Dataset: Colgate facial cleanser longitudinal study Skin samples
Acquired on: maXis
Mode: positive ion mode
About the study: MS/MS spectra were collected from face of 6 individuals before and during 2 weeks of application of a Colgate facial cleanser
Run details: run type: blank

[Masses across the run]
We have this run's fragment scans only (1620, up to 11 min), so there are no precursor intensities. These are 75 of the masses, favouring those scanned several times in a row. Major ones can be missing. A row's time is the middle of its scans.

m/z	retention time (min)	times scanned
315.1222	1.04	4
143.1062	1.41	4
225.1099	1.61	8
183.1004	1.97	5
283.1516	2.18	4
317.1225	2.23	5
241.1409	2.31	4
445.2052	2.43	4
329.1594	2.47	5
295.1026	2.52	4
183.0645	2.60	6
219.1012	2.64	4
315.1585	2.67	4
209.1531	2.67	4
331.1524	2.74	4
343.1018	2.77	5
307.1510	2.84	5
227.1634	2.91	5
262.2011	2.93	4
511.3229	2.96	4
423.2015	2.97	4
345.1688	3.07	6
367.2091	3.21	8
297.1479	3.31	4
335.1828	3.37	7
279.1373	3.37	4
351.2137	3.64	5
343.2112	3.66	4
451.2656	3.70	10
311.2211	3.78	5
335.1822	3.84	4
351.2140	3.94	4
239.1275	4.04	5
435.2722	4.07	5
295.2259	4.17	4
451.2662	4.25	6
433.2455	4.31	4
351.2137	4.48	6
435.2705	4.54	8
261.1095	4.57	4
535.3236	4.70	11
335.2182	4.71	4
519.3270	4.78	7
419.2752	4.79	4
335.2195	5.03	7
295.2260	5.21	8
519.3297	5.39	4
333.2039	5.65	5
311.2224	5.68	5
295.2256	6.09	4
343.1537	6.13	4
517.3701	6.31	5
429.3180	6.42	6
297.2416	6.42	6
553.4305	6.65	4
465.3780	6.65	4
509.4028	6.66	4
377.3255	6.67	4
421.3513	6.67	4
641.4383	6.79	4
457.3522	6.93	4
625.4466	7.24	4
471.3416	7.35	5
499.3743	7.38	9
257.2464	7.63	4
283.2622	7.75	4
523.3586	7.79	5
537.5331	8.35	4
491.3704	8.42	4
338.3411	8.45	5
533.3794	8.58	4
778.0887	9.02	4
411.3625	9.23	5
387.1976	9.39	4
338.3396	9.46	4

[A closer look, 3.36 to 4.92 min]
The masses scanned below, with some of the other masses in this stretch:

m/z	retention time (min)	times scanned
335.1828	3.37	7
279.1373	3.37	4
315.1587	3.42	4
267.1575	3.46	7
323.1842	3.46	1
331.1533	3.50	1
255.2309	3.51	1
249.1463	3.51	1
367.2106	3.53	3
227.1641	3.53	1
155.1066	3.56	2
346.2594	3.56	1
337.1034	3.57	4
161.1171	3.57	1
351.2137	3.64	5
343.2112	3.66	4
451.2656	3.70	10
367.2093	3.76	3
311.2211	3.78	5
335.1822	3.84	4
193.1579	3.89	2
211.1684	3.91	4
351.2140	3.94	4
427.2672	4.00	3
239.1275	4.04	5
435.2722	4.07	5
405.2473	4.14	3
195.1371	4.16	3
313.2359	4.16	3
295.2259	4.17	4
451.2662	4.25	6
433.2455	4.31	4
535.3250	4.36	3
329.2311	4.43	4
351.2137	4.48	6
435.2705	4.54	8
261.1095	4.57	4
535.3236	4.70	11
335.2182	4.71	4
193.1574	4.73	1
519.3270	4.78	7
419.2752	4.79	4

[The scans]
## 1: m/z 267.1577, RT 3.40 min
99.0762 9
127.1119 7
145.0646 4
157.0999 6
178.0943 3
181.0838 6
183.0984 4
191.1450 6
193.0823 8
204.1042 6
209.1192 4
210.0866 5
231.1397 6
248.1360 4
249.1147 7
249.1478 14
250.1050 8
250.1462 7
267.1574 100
Best ion formula, uncertain: C15H23O4+.

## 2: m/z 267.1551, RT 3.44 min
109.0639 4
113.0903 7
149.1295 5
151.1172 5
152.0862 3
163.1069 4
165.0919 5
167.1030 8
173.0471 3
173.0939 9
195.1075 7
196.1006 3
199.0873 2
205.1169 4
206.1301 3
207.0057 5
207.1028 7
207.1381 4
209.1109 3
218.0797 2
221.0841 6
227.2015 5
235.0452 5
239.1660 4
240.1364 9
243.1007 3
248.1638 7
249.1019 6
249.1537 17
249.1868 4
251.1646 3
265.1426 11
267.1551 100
Best ion formula, uncertain: C13H24NaO4+. A better scan would help confirm this.

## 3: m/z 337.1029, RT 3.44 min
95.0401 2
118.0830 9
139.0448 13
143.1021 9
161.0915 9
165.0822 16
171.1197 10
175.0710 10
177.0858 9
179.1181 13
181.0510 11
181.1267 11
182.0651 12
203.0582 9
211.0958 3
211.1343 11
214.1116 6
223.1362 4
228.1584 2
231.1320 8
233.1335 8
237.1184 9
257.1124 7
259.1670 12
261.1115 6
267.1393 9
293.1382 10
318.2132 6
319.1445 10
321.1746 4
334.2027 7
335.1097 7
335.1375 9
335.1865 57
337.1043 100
Best ion formula, uncertain: C18H18NaO5+. Another ion of the same compound would help confirm this.

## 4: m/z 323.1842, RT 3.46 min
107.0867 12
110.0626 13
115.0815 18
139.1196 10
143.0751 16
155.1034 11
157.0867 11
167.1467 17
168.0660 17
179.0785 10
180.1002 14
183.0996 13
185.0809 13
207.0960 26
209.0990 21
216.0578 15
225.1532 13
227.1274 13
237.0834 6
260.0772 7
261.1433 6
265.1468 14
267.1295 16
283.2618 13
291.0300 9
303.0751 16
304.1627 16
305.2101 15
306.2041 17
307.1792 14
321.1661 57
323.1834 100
Best ion formula, uncertain: C16H28NaO5+. Another ion of the same compound would help confirm this.

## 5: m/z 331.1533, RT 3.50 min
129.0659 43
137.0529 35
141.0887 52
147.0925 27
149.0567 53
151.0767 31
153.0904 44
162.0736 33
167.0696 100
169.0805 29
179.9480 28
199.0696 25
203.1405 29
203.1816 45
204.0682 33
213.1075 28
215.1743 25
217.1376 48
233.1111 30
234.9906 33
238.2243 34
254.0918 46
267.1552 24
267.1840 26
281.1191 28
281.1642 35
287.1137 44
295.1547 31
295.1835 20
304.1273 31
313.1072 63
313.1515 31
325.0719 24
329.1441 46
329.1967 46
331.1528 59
Best ion formula, uncertain: C19H23O5+. Much of the strong signal is not assigned to this ion.

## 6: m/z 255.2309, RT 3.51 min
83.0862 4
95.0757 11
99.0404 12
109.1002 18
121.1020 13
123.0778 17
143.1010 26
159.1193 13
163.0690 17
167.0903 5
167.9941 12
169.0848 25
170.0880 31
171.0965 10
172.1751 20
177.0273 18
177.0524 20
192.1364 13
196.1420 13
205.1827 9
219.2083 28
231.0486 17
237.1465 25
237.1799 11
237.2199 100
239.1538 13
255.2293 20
C16H31O2+; most likely C16H30O2 as [M+H]+. No structure assigned. Much of the strong signal is not assigned to this ion.

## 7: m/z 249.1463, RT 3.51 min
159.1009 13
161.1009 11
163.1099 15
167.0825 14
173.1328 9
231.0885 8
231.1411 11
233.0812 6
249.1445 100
Best ion formula, uncertain: C13H22NaO3+. A better scan would help confirm this.
Candidates for C13H22O3 [M+Na]+, with the chance of each: Methyl dihydrojasmonate, CCCCCC1C(=O)CCC1CC(=O)OC, p=0.38; not listed, p=0.62
Peak assignments: 249.1445 C13H22NaO3+ (precursor); 173.1328 C13H17+; 163.1099 C9H16NaO+ loss of C4H6O2; 159.1009 C8H15O3+ loss of C5H7Na

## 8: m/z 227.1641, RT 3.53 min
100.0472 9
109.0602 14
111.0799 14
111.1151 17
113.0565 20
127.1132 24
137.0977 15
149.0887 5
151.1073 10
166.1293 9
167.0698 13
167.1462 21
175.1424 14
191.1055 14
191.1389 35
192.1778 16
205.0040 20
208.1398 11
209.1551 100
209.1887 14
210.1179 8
C13H23O3+; most likely C13H22O3 as [M+H]+. No structure assigned. Much of the strong signal is not assigned to this ion.

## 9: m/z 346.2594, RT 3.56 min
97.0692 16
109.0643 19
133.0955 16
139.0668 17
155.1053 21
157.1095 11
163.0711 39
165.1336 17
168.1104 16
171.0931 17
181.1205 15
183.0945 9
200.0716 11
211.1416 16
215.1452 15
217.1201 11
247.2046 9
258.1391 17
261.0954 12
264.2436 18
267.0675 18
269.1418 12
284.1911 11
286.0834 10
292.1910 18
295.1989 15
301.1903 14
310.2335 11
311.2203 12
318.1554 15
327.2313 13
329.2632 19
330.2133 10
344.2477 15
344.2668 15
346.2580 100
Best ion formula, uncertain: C18H36NO5+. A better scan would help confirm this. Much of the strong signal is not assigned to this ion.

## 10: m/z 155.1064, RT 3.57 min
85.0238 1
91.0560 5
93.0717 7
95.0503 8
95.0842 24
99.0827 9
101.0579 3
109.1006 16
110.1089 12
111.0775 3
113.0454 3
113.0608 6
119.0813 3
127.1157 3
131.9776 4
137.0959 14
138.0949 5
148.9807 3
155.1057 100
C9H15O2+; most likely C9H14O2 as [M+H]+. No structure assigned. A better scan would help confirm this.
Candidates for C9H14O2 [M+H]+, with the chance of each: 5-pent-1-enyloxolan-2-one, CCCC=CC1CCC(=O)O1, p=0.13; 5-(3-methylbut-1-enyl)oxolan-2-one, CC(C)C=CC1CCC(=O)O1, p=0.04; not listed, p=0.83
Peak assignments: 155.1057 C9H15O2+ (precursor); 137.0959 C9H13O+ loss of H2O; 113.0608 C6H9O2+ loss of C3H6; 109.1006 C8H13+ loss of CH2O2; 95.0842 C7H11+ loss of C2H4O2; 95.0503 C6H7O+ loss of C3H8O

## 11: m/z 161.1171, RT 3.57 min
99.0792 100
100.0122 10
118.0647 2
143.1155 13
C8H17O3+; most likely C8H16O3 as [M+H]+. No structure assigned.
Peak assignments: 99.0792 C6H11O+ loss of C2H6O2

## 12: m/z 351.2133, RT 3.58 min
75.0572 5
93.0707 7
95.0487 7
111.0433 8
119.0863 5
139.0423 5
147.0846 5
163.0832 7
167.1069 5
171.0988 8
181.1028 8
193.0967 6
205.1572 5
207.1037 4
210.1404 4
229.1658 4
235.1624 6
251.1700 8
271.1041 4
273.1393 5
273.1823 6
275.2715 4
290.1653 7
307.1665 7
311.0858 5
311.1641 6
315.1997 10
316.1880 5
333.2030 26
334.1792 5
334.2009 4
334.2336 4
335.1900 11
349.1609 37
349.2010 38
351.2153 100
Ion formula C20H31O5+; adduct and structure open. A better scan would help confirm this.

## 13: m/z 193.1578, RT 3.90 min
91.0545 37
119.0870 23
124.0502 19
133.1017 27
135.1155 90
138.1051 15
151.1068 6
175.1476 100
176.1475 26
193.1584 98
Ion formula C13H21O+; adduct and structure open.
Candidates for C13H20O [M+H]+, with the chance of each: Ionone, CC(=O)C=CC1C(C)=CCCC1(C)C, p=0.44; 1-(3-methyl-6-prop-1-en-2-ylcyclohex-2-en-1-yl)propan-2-one, C=C(C)C1CCC(C)=CC1CC(C)=O, p=0.05; not listed, p=0.51
Peak assignments: 193.1584 C13H21O+ (precursor); 175.1476 C13H19+ loss of H2O; 135.1155 C10H15+ loss of C3H6O; 133.1017 C10H13+ loss of C3H8O; 91.0545 C7H7+

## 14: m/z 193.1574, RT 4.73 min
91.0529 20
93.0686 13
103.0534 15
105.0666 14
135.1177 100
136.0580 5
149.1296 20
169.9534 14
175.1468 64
Ion formula C13H21O+; adduct and structure open.
Peak assignments: 175.1468 C13H19+ loss of H2O; 135.1177 C10H15+ loss of C3H6O; 103.0534 C8H7+; 93.0686 C7H9+; 91.0529 C7H7+

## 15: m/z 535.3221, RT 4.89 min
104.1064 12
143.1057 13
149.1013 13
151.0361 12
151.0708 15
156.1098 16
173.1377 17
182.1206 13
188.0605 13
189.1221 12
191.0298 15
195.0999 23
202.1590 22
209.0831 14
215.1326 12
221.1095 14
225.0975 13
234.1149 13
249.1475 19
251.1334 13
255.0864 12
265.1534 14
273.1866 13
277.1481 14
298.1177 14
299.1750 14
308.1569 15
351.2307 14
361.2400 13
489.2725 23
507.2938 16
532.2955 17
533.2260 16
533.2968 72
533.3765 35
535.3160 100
Losses from the precursor: C2H4 to 507.2938. Low-mass fragments fit 104.1064 C5H14NO+. Often a marker: 104.1064 (choline); isomers are possible.

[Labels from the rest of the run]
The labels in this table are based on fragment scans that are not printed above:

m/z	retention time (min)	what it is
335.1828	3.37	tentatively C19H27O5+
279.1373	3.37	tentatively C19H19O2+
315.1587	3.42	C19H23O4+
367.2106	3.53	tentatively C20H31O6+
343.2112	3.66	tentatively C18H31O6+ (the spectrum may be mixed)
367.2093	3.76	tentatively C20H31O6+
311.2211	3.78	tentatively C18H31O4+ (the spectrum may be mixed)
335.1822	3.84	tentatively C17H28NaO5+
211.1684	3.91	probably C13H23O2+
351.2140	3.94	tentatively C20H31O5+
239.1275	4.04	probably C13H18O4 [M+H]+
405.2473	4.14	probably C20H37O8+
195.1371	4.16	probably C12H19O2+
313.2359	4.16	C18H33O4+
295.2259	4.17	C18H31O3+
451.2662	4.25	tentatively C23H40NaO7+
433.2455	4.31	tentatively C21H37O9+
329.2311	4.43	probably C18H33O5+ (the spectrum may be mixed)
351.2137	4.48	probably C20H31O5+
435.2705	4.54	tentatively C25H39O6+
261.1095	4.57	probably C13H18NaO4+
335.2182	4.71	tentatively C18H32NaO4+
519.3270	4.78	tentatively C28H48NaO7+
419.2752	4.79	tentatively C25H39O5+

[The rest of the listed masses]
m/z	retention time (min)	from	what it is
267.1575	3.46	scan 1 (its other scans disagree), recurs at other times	tentatively C15H23O4+ (perhaps background, or a peak's tail)
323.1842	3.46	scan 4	tentatively C16H28NaO5+
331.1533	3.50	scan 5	tentatively C19H23O5+ (the spectrum may be mixed)
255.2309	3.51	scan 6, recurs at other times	probably C16H30O2 [M+H]+ (the spectrum may be mixed) (perhaps background, or a peak's tail)
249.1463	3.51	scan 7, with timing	probably [M+Na]+ of the molecule that gives 227.1641 (C13H22O3)
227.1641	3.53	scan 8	probably C13H22O3 [M+H]+ (the spectrum may be mixed)
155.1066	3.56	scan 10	probably C9H14O2 [M+H]+
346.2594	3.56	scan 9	tentatively C18H36NO5+ (the spectrum may be mixed)
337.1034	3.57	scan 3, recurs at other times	tentatively C18H18NaO5+ (perhaps background, or a peak's tail)
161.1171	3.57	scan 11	probably C8H16O3 [M+H]+
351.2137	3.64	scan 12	probably C20H31O5+
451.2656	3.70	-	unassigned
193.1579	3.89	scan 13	C13H21O+
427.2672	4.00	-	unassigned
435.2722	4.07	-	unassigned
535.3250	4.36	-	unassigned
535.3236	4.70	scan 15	unassigned
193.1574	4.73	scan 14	C13H21O+

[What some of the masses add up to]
- At 3.53 min, 2 masses probably come from one molecule, C13H22O3: 227.1641 [M+H]+ and 249.1463 [M+Na]+.